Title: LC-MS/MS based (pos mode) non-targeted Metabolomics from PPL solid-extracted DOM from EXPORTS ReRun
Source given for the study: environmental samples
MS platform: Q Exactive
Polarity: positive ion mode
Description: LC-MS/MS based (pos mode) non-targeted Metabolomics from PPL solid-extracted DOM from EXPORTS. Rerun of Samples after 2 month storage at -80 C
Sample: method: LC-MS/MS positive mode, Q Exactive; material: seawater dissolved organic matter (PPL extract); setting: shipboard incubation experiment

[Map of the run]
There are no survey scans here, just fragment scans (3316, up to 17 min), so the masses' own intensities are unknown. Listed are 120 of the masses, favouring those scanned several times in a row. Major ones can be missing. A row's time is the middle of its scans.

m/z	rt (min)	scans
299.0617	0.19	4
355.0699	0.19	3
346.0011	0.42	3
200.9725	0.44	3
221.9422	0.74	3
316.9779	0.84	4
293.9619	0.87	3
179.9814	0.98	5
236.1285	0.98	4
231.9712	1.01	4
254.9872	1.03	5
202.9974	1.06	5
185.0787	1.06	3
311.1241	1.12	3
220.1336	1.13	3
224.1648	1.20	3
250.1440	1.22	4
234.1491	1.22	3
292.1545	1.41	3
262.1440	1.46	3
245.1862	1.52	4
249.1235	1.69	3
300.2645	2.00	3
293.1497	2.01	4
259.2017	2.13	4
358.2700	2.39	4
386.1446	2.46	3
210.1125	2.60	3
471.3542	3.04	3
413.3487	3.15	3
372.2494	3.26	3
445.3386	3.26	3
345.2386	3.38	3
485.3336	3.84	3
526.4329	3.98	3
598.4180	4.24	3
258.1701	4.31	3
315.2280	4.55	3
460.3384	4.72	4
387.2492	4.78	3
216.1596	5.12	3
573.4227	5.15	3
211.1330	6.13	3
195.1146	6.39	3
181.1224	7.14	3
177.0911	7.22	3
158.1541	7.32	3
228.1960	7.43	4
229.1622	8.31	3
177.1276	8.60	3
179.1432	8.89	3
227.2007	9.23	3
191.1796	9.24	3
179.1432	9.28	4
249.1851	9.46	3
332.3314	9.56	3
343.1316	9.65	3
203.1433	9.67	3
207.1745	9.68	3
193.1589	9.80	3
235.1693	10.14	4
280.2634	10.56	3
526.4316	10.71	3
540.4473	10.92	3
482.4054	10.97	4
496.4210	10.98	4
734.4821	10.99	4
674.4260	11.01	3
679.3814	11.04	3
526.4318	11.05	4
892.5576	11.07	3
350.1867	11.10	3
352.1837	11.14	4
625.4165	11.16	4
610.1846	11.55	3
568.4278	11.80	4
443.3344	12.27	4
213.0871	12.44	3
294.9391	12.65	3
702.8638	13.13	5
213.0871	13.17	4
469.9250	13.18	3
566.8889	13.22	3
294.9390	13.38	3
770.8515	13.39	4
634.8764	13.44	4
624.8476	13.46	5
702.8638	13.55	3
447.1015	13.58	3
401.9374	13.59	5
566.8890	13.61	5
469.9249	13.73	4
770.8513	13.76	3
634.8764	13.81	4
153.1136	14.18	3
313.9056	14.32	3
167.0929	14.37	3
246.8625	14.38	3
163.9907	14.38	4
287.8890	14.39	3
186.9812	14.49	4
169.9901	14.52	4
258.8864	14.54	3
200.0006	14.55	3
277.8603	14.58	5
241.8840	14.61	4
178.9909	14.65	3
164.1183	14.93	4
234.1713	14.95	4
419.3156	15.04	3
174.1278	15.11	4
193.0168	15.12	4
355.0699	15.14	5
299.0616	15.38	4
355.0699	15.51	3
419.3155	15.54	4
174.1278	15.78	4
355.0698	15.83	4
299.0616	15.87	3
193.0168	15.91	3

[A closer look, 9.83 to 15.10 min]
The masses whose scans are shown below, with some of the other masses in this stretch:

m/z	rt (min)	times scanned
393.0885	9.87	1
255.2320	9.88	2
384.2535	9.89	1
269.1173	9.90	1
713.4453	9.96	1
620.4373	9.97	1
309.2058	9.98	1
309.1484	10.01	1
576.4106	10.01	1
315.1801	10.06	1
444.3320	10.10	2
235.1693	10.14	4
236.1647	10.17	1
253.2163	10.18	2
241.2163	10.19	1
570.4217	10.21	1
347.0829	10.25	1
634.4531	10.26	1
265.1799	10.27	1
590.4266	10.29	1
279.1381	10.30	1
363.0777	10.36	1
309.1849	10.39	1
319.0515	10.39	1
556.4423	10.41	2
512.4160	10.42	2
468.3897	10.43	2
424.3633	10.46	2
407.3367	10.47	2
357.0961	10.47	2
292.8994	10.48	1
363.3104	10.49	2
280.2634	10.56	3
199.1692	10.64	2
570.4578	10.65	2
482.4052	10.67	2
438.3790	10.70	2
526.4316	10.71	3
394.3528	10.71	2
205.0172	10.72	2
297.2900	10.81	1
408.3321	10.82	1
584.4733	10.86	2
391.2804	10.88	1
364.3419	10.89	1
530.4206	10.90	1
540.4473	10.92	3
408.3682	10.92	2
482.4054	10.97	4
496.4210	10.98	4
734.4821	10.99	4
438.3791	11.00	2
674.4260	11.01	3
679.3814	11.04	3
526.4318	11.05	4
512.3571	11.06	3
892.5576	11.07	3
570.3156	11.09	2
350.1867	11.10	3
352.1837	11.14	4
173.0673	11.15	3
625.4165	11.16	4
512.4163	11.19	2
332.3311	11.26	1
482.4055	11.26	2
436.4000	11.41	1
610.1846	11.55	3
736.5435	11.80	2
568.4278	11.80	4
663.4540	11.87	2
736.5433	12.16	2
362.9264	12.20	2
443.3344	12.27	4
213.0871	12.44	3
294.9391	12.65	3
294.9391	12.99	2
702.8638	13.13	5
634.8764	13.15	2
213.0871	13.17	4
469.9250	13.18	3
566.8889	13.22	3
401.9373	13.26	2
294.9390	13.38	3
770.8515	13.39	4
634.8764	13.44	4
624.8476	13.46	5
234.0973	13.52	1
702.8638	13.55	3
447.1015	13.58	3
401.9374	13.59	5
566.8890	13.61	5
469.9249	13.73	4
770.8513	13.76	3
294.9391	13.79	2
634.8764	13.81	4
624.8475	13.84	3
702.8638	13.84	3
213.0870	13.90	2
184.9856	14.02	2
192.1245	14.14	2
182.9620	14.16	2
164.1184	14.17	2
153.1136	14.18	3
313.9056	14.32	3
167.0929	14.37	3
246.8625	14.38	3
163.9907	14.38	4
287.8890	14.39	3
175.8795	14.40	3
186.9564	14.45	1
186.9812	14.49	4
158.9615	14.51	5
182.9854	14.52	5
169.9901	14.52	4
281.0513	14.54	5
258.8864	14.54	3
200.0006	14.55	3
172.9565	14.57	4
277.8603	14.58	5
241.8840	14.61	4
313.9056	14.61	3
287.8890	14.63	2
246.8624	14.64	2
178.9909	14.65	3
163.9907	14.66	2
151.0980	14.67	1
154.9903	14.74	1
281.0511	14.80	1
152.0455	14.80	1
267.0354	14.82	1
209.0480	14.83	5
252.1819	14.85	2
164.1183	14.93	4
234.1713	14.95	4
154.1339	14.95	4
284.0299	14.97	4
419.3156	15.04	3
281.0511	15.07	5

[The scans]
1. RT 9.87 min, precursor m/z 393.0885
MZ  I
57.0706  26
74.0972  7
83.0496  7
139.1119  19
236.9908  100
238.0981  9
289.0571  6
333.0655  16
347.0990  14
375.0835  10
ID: Fragments with one fitting formula: 139.1119 C9H15O+, 83.0496 C5H7O+.

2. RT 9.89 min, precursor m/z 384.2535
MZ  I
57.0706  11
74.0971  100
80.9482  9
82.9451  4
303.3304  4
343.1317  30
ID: [M+H]+ of C24H33NO3; probably guineensine, CC(C)CNC(=O)C=CC=CCCCCCCC=Cc1ccc2c(c1)OCO2 or a near isomer. Confidence 0.71.
Possible structures for C24H33NO3 [M+H]+ (probability):
  guineensine, CC(C)CNC(=O)C=CC=CCCCCCCC=Cc1ccc2c(c1)OCO2: 0.47
  none of these: 0.53
Assigned peaks:
  m/z 57.0706 C4H9+
  m/z 74.0971 C4H12N+

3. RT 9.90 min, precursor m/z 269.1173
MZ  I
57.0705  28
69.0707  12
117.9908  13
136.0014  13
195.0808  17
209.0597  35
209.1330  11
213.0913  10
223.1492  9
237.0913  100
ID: C17H17O3+; most likely C17H16O3 as [M+H]+. No structure assigned. Confidence 0.84.
Assigned peaks:
  m/z 57.0705 C4H9+
  m/z 69.0707 C5H9+
  m/z 195.0808 C14H11O+ loss of C3H6O2
  m/z 209.0597 C14H9O2+ loss of C3H8O
  m/z 213.0913 C14H13O2+ loss of C3H4O
  m/z 237.0913 C16H13O2+ loss of CH4O

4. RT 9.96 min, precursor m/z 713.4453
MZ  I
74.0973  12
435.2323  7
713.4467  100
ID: Ion formula C36H66NaO12+; adduct and structure open. Another ion of the same compound would help confirm this.

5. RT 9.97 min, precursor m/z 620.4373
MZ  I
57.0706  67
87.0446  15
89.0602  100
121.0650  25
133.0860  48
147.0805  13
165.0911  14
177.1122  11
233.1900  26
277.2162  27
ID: C32H62NO10+; most likely C32H58O10 as [M+NH4]+. No structure assigned. Confidence 0.99.
Possible structures for C32H58O10 [M+NH4]+ (probability):
  Igepal CA, CC(C)(C)CC(C)(C)c1ccc(OCCOCCOCCOCCOCCOCCOCCOCCOCCO)cc1: 0.48
  CCCCCCCCc1ccc(OCCOCCOCCOCCOCCOCCOCCOCCOCCO)cc1: 0.10
  none of these: 0.42
Assigned peaks:
  m/z 57.0706 C4H9+
  m/z 87.0446 C4H7O2+
  m/z 89.0602 C4H9O2+
  m/z 121.0650 C8H9O+
  m/z 133.0860 C6H13O3+
  m/z 147.0805 C10H11O+
  m/z 165.0911 C10H13O2+
  m/z 177.1122 C8H17O4+
  m/z 233.1900 C16H25O+
  m/z 277.2162 C18H29O2+

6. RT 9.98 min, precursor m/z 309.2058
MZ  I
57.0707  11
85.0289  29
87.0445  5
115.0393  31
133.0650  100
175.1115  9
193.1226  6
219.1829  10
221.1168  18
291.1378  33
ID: Ion formula C18H29O4+; adduct and structure open. Confidence 1.00.
Assigned peaks:
  m/z 57.0707 C4H9+
  m/z 85.0289 C4H5O2+
  m/z 87.0445 C4H7O2+
  m/z 115.0393 C5H7O3+
  m/z 133.0650 C9H9O+
  m/z 175.1115 C12H15O+
  m/z 193.1226 C12H17O2+

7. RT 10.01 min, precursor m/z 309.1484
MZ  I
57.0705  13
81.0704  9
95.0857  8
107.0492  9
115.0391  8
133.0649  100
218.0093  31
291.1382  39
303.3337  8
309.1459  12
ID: Ion formula C20H21O3+; adduct and structure open. Confidence 0.98.
Assigned peaks:
  m/z 57.0705 C4H9+
  m/z 81.0704 C6H9+
  m/z 95.0857 C7H11+
  m/z 107.0492 C7H7O+
  m/z 115.0391 C5H7O3+
  m/z 133.0649 C9H9O+
  m/z 291.1382 C20H19O2+ loss of H2O
  m/z 309.1459 precursor

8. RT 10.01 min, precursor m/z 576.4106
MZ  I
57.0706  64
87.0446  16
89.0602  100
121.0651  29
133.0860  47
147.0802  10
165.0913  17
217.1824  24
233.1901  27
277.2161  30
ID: Ion formula C30H58NO9+; adduct and structure open. Confidence 1.00.
Assigned peaks:
  m/z 57.0706 C4H9+
  m/z 87.0446 C4H7O2+
  m/z 89.0602 C4H9O2+
  m/z 121.0651 C8H9O+
  m/z 133.0860 C6H13O3+
  m/z 147.0802 C10H11O+
  m/z 165.0913 C10H13O2+
  m/z 217.1824 C15H23N+•
  m/z 233.1901 C16H25O+
  m/z 277.2161 C18H29O2+

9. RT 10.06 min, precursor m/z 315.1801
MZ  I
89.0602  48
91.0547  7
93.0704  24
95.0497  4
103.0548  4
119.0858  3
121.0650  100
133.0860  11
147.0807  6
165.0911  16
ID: Ion formula C16H27O6+; adduct and structure open. Confidence 1.00. Likely class: Phenol ethers. Possibly formed in the source.
Assigned peaks:
  m/z 89.0602 C4H9O2+
  m/z 91.0547 C7H7+
  m/z 93.0704 C7H9+
  m/z 95.0497 C6H7O+
  m/z 121.0650 C8H9O+
  m/z 133.0860 C6H13O3+
  m/z 147.0807 C10H11O+
  m/z 165.0911 C10H13O2+

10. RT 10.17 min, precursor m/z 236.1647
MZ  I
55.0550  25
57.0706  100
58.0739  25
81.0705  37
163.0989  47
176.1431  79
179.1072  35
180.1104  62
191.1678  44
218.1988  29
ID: Losses from the precursor: C2H4O2 to 176.1431. Fragments with one fitting formula: 81.0705 C6H9+.

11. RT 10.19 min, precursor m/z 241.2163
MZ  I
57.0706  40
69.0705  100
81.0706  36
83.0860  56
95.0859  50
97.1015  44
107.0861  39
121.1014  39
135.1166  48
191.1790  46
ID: C15H29O2+; most likely C15H28O2 as [M+H]+. No structure assigned. Confidence 0.77. Likely class: Fatty Acyls.
Assigned peaks:
  m/z 57.0706 C4H9+
  m/z 69.0705 C5H9+
  m/z 81.0706 C6H9+
  m/z 83.0860 C6H11+
  m/z 95.0859 C7H11+
  m/z 97.1015 C7H13+
  m/z 107.0861 C8H11+
  m/z 121.1014 C9H13+

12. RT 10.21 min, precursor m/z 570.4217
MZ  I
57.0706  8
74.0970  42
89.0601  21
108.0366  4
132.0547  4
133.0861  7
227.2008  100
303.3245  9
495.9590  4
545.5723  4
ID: Ion formula C28H60NO10+; adduct and structure open. Confidence 0.99. Likely class: Fatty Acyls.
Assigned peaks:
  m/z 57.0706 C4H9+
  m/z 89.0601 C4H9O2+
  m/z 133.0861 C6H13O3+
  m/z 227.2008 C14H27O2+

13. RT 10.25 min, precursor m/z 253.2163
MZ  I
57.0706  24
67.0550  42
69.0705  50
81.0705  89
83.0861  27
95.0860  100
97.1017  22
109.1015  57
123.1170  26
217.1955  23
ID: Ion formula C16H29O2+; adduct and structure open. Confidence 1.00.
Assigned peaks:
  m/z 57.0706 C4H9+
  m/z 67.0550 C5H7+
  m/z 69.0705 C5H9+
  m/z 81.0705 C6H9+
  m/z 83.0861 C6H11+
  m/z 95.0860 C7H11+
  m/z 97.1017 C7H13+
  m/z 109.1015 C8H13+
  m/z 123.1170 C9H15+
  m/z 217.1955 C16H25+ loss of 2 H2O

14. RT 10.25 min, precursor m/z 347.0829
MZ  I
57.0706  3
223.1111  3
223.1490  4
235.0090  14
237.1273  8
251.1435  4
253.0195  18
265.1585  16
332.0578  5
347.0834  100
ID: No annotation.

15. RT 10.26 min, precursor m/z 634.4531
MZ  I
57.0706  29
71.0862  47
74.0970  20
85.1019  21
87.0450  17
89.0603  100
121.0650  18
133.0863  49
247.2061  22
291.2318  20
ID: Ion formula C33H64NO10+; adduct and structure open. Confidence 1.00.
Assigned peaks:
  m/z 57.0706 C4H9+
  m/z 71.0862 C5H11+
  m/z 85.1019 C6H13+
  m/z 87.0450 C4H7O2+
  m/z 89.0603 C4H9O2+
  m/z 121.0650 C8H9O+
  m/z 133.0863 C6H13O3+
  m/z 247.2061 C17H27O+

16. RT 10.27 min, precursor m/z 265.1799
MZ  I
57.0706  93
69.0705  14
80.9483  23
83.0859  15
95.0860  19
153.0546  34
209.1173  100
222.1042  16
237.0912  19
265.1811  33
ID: C16H25O3+; most likely C16H24O3 as [M+H]+. No structure assigned. Confidence 0.94. Likely class: Benzene and substituted derivatives.
Possible structures for C16H24O3 [M+H]+ (probability):
  Methyl 3,5-di-tert-butyl-4-hydroxybenzoate, COC(=O)c1cc(C(C)(C)C)c(O)c(C(C)(C)C)c1: 0.52
  none of these: 0.48
Assigned peaks:
  m/z 57.0706 C4H9+
  m/z 69.0705 C5H9+
  m/z 83.0859 C6H11+
  m/z 95.0860 C7H11+
  m/z 153.0546 C8H9O3+
  m/z 209.1173 C12H17O3+ loss of C4H8
  m/z 265.1811 precursor

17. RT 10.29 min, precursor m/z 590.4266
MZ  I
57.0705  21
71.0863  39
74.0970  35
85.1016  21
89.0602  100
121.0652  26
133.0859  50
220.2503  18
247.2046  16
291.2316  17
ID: Ion formula C31H60NO9+; adduct and structure open. Confidence 1.00. Likely class: Phenol ethers.
Assigned peaks:
  m/z 57.0705 C4H9+
  m/z 71.0863 C5H11+
  m/z 85.1016 C6H13+
  m/z 121.0652 C8H9O+

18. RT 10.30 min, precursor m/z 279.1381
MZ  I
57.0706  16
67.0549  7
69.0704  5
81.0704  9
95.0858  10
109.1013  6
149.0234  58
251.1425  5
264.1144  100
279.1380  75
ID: Ion formula C19H19O2+; adduct and structure open. Confidence 1.00.
Assigned peaks:
  m/z 57.0706 C4H9+
  m/z 67.0549 C5H7+
  m/z 69.0704 C5H9+
  m/z 81.0704 C6H9+
  m/z 95.0858 C7H11+
  m/z 109.1013 C8H13+
  m/z 264.1144 C18H16O2+•
  m/z 279.1380 precursor

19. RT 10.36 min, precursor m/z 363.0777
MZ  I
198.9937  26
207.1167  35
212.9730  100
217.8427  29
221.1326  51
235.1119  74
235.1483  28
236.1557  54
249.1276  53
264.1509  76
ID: Not annotated.

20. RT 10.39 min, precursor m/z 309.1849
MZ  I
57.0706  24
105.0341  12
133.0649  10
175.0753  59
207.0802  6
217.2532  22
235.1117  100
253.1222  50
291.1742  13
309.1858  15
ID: C21H25O2+; most likely C21H24O2 as [M+H]+. No structure assigned. Confidence 0.83.
Assigned peaks:
  m/z 57.0706 C4H9+
  m/z 105.0341 C7H5O+
  m/z 133.0649 C9H9O+
  m/z 175.0753 C11H11O2+
  m/z 207.0802 C15H11O+
  m/z 235.1117 C17H15O+ loss of C4H10O
  m/z 253.1222 C17H17O2+ loss of C4H8
  m/z 309.1858 precursor

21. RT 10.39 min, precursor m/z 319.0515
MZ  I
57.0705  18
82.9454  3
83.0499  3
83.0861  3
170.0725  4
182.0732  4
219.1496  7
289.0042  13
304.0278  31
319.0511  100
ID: Fragments with one fitting formula: 83.0861 C6H11+, 83.0499 C5H7O+, 57.0705 C4H9+.

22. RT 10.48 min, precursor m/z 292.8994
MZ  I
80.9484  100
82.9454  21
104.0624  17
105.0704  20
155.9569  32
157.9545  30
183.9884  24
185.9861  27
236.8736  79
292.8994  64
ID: Reads as inorganic or metal-containing ion. Confidence 0.65.

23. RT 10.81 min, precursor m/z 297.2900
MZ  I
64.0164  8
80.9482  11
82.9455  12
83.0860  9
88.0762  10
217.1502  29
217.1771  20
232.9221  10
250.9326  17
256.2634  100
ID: [M+CH3CN+H]+ of C16H33NO; a weak lead is Palmitamide, CCCCCCCCCCCCCCCC(N)=O or something close to it. Another ion of the same compound would help confirm this. Confidence 0.51.
Assigned peaks:
  m/z 83.0860 C6H11+
  m/z 88.0762 C4H10NO+
  m/z 256.2634 C16H34NO+ loss of C2H3N

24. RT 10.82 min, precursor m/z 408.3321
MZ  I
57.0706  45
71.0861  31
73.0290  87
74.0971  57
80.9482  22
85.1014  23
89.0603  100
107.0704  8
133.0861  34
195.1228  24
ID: Ion formula C21H46NO6+; adduct and structure open. Confidence 0.98.
Assigned peaks:
  m/z 57.0706 C4H9+
  m/z 71.0861 C5H11+
  m/z 73.0290 C3H5O2+
  m/z 85.1014 C6H13+
  m/z 107.0704 C4H11O3+
  m/z 195.1228 C8H19O5+

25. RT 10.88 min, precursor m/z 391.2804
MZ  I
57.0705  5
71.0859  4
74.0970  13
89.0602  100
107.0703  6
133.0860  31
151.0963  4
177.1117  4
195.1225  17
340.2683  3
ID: Fragments with one fitting formula: 133.0860 C6H13O3+, 107.0703 C4H11O3+, 89.0602 C4H9O2+, 74.0970 C4H12N+, 57.0705 C4H9+. Ranked ion formulas (unconfirmed): C19H39N2O6+, score 0.41.

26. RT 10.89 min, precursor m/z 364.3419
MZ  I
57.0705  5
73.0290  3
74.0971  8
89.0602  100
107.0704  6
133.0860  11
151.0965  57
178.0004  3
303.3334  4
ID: [M+NH4]+ of C20H42O4; a weak lead is 2-[2-(2-tetradecoxyethoxy)ethoxy]ethanol, CCCCCCCCCCCCCCOCCOCCOCCO or something close to it. Confidence 0.51. Likely class: Organooxygen compounds.
Assigned peaks:
  m/z 57.0705 C4H9+
  m/z 107.0704 C4H11O3+
  m/z 151.0965 C6H15O4+

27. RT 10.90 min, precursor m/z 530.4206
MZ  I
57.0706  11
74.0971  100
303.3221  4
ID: Ion formula C33H56NO4+; adduct and structure open. Confidence 0.92.
Assigned peaks:
  m/z 57.0706 C4H9+
  m/z 74.0971 C4H12N+

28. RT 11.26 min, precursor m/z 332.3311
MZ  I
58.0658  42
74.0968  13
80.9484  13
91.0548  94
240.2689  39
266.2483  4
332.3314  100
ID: Ion formula C23H42N+; adduct and structure open. Confidence 1.00. Likely class: Benzene and substituted derivatives.
Assigned peaks:
  m/z 58.0658 C3H8N+
  m/z 74.0968 C4H12N+
  m/z 91.0548 C7H7+
  m/z 240.2689 C16H34N+ loss of C7H8
  m/z 332.3314 precursor

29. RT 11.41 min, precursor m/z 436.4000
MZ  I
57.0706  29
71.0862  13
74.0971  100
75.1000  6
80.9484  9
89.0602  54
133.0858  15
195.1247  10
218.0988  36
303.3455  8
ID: Ion formula C24H54NO5+; adduct and structure open. Confidence 0.99. Likely class: Organooxygen compounds.
Assigned peaks:
  m/z 57.0706 C4H9+
  m/z 71.0862 C5H11+

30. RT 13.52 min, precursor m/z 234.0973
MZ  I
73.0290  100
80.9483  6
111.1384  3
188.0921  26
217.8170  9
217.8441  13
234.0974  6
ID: Ion formula C9H16NO6+; adduct and structure open. Confidence 0.97.
Assigned peaks:
  m/z 73.0290 C3H5O2+
  m/z 188.0921 C8H14NO4+ loss of CH2O2
  m/z 234.0974 precursor

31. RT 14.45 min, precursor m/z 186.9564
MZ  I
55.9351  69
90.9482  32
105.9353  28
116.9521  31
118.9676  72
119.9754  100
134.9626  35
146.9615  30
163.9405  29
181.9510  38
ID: Reads as inorganic or metal-containing ion. Confidence 0.80.

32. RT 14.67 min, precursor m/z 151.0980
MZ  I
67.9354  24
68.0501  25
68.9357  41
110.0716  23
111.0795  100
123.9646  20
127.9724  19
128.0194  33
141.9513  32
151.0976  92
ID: Tentative composition C7H11N4+. The call may need more than this one scan.

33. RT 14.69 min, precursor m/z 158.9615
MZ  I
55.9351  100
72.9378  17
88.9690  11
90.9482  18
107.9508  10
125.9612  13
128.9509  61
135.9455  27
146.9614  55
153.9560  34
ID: Reads as salt cluster ion. Confidence 0.80.

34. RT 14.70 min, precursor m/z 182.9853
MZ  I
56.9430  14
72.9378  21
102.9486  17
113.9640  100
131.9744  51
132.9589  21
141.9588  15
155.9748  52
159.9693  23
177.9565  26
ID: Reads as inorganic or metal-containing ion. Confidence 0.80.

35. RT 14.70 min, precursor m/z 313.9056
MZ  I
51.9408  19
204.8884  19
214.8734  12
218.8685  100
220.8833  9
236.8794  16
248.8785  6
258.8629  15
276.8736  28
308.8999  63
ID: Reads as inorganic or metal-containing ion. Confidence 0.80.

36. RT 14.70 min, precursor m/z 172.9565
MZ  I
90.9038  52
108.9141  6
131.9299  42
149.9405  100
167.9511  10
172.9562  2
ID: Reads as inorganic or metal-containing ion. Confidence 0.80.

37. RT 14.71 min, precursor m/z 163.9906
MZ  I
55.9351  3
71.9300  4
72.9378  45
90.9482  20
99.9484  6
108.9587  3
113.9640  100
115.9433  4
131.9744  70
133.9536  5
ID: Reads as inorganic or metal-containing ion. Confidence 0.80.

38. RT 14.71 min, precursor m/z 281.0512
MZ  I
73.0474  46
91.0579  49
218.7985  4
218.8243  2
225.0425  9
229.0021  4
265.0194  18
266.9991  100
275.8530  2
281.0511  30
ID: Reads as siloxane background ion. Confidence 0.95.

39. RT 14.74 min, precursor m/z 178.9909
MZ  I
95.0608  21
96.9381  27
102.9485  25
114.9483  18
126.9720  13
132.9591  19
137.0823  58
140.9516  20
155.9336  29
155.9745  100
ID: Reads as inorganic or metal-containing ion. Confidence 0.80.

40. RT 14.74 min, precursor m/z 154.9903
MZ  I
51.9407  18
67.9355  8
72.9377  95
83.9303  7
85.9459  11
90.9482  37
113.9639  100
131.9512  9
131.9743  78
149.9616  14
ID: Reads as inorganic or metal-containing ion. Confidence 0.80.

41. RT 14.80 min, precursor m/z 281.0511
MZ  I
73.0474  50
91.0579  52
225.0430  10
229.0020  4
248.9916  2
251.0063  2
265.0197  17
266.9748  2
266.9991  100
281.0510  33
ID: Reads as siloxane background ion. Confidence 0.95.

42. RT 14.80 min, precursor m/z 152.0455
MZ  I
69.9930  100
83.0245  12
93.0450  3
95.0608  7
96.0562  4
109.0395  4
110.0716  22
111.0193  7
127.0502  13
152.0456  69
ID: Tentative composition C6H6N3O2+. Confidence 0.81.
Assigned peaks:
  m/z 69.9930 C2NO2+ loss of C4H6N2
  m/z 83.0245 C3H3N2O+ loss of C3H3NO
  m/z 109.0395 C5H5N2O+ loss of HNCO
  m/z 111.0193 C4H3N2O2+ loss of C2H3N
  m/z 152.0456 precursor

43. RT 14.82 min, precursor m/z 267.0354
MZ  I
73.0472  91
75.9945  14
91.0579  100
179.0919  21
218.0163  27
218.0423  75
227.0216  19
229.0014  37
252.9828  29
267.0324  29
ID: Probably not a sample metabolite as such: magnesium adduct ion, MgC10H11O7+. A better scan would help confirm this. Confidence 0.95.

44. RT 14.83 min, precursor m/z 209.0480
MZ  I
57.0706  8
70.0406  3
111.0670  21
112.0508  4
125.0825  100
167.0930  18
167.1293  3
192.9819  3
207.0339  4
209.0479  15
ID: Fragments with one fitting formula: 111.0670 C4H7N4+.

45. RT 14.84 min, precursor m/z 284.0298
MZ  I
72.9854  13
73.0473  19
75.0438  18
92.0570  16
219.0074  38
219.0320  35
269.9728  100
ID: Reads as inorganic or metal-containing ion. A better scan would help confirm this. Confidence 0.75.

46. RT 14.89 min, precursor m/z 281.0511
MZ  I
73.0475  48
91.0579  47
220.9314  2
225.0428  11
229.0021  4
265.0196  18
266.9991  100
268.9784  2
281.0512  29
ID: Reads as siloxane background ion. Confidence 0.95.

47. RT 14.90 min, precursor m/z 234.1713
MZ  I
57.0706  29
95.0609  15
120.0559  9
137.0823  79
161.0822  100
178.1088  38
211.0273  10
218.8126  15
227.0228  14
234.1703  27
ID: C12H20N5+; most likely C12H19N5 as [M+H]+. No structure assigned. Confidence 0.75.
Assigned peaks:
  m/z 57.0706 C4H9+
  m/z 95.0609 C5H7N2+
  m/z 120.0559 C6H6N3+
  m/z 137.0823 C6H9N4+ loss of C6H11N
  m/z 161.0822 C8H9N4+ loss of C4H11N
  m/z 178.1088 C8H12N5+ loss of C4H8
  m/z 234.1703 precursor

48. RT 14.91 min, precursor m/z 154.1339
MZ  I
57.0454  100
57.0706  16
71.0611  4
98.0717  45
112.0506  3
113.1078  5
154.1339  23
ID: C8H16N3+; most likely C8H15N3 as [M+H]+. No structure assigned. Confidence 0.88.
Assigned peaks:
  m/z 57.0454 C2H5N2+ loss of C6H11N
  m/z 57.0706 C4H9+ loss of C4H7N3
  m/z 71.0611 C3H7N2+ loss of C5H9N
  m/z 98.0717 C4H8N3+ loss of C4H8
  m/z 113.1078 C6H13N2+ loss of C2H3N
  m/z 154.1339 precursor

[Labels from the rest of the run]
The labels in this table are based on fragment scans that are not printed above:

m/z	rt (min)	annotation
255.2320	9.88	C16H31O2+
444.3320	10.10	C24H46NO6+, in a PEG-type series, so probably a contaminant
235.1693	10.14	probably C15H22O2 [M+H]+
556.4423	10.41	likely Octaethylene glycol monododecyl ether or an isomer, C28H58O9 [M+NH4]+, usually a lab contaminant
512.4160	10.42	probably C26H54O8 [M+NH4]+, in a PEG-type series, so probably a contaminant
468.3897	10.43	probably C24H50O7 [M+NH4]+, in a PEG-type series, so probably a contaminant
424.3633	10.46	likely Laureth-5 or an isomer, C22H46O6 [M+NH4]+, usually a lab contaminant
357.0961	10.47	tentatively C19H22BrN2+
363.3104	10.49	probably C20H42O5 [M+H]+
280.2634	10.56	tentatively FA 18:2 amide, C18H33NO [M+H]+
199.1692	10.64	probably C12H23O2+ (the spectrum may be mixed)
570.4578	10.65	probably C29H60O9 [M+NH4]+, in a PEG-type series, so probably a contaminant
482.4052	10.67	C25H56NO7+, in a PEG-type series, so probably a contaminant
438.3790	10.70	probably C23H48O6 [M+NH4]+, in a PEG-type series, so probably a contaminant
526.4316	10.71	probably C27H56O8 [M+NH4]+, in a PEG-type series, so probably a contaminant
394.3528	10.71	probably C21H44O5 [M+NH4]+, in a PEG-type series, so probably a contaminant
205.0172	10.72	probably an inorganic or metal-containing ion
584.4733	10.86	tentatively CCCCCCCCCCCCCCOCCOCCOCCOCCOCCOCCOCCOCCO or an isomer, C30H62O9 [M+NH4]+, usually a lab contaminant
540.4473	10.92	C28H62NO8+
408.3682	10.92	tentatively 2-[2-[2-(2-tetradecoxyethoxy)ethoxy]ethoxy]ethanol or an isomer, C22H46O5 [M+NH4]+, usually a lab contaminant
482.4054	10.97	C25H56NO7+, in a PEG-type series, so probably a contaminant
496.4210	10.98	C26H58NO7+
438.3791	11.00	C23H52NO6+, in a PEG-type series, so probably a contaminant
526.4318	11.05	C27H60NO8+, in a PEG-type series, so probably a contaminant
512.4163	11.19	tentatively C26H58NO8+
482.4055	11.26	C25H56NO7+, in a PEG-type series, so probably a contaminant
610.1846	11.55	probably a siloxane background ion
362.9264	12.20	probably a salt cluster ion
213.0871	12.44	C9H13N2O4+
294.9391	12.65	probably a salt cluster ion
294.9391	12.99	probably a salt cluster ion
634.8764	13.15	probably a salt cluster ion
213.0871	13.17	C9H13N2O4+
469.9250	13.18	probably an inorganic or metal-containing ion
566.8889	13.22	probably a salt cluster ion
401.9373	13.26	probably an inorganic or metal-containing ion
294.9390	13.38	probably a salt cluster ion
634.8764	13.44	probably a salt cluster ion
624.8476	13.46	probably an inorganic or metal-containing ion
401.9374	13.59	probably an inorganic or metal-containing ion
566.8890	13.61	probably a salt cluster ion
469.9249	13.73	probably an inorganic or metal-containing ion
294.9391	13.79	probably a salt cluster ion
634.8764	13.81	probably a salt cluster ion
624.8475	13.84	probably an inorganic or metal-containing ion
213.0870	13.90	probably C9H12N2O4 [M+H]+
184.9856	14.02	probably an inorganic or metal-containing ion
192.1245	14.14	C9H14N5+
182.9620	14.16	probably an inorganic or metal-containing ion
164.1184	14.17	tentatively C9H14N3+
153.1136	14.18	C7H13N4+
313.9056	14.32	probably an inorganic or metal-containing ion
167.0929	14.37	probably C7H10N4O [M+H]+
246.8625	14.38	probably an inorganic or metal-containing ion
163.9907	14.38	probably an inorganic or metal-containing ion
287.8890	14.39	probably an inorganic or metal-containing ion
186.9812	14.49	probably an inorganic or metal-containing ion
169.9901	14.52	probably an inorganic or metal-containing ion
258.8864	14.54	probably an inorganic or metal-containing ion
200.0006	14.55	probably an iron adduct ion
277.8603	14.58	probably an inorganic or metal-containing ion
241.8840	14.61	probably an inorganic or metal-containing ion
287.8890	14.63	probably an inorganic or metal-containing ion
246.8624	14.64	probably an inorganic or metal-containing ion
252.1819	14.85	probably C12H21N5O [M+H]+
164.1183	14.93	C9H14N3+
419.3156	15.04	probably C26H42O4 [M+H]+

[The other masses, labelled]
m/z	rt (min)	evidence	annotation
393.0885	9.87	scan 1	no label
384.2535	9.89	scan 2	likely guineensine or an isomer, C24H33NO3 [M+H]+
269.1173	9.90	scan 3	probably C17H16O3 [M+H]+
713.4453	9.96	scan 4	probably C36H66NaO12+
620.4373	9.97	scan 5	probably C32H58O10 [M+NH4]+
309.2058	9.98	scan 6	C18H29O4+
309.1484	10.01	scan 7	C20H21O3+
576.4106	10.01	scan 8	C30H58NO9+
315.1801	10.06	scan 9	C16H27O6+
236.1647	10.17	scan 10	no label
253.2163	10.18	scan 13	C16H29O2+
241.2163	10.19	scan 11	probably C15H28O2 [M+H]+
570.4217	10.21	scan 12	C28H60NO10+
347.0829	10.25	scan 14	no label
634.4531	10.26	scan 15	C33H64NO10+
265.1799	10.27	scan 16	probably C16H24O3 [M+H]+
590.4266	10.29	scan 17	C31H60NO9+
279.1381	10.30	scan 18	C19H19O2+
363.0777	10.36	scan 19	no label
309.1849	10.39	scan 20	probably C21H24O2 [M+H]+
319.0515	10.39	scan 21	no label
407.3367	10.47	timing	probably [M+H]+ of the molecule that gives 424.3633 (likely Laureth-5 or an isomer), usually a lab contaminant
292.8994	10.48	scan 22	probably an inorganic or metal-containing ion
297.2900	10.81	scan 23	tentatively Palmitamide or an isomer, C16H33NO [M+CH3CN+H]+, usually a lab contaminant
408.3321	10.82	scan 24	C21H46NO6+
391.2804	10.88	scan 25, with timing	probably [M+2Na-H]+ of the molecule that gives 364.3419 (tentatively 2-[2-(2-tetradecoxyethoxy)ethoxy]ethanol or an isomer), usually a lab contaminant
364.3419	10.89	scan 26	tentatively 2-[2-(2-tetradecoxyethoxy)ethoxy]ethanol or an isomer, C20H42O4 [M+NH4]+, usually a lab contaminant
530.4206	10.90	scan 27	C33H56NO4+
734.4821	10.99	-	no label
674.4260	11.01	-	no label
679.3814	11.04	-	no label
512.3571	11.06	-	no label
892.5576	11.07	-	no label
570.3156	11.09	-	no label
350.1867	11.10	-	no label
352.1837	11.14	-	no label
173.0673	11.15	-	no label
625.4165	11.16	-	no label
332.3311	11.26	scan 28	C23H42N+
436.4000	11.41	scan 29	C24H54NO5+
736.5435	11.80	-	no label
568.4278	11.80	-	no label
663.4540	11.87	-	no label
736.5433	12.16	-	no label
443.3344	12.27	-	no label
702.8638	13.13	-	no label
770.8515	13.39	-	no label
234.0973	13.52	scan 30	C9H16NO6+
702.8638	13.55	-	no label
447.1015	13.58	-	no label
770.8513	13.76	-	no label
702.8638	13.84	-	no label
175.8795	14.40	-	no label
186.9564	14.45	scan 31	probably an inorganic or metal-containing ion
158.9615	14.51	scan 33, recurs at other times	probably a salt cluster ion (perhaps background, or a peak's tail)
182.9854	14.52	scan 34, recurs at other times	probably an inorganic or metal-containing ion (perhaps background, or a peak's tail)
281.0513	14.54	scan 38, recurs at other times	probably a siloxane background ion (perhaps background, or a peak's tail)
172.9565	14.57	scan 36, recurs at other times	probably an inorganic or metal-containing ion (perhaps background, or a peak's tail)
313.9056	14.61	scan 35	probably an inorganic or metal-containing ion
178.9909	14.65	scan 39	probably an inorganic or metal-containing ion
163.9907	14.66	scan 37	probably an inorganic or metal-containing ion
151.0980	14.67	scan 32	tentatively C7H11N4+
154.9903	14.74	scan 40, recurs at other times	probably an inorganic or metal-containing ion (perhaps background, or a peak's tail)
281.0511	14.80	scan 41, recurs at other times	probably a siloxane background ion (perhaps background, or a peak's tail)
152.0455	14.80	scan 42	tentatively C6H6N3O2+
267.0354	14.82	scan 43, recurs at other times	probably a magnesium adduct ion (perhaps background, or a peak's tail)
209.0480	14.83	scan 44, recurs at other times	no label (perhaps background, or a peak's tail)
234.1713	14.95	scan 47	probably C12H19N5 [M+H]+
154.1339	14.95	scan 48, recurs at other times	probably C8H15N3 [M+H]+ (perhaps background, or a peak's tail)
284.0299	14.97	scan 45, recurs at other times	probably an inorganic or metal-containing ion (perhaps background, or a peak's tail)
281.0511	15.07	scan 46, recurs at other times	probably a siloxane background ion (perhaps background, or a peak's tail)

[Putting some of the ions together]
- At 10.46 min, 2 masses probably come from one molecule, likely Laureth-5 or an isomer (C22H46O6), usually a lab contaminant: 424.3633 [M+NH4]+ and 407.3367 [M+H]+.
- At 10.89 min, 2 masses probably come from one molecule, tentatively 2-[2-(2-tetradecoxyethoxy)ethoxy]ethanol or an isomer (C20H42O4), usually a lab contaminant: 364.3419 [M+NH4]+ and 391.2804 [M+2Na-H]+.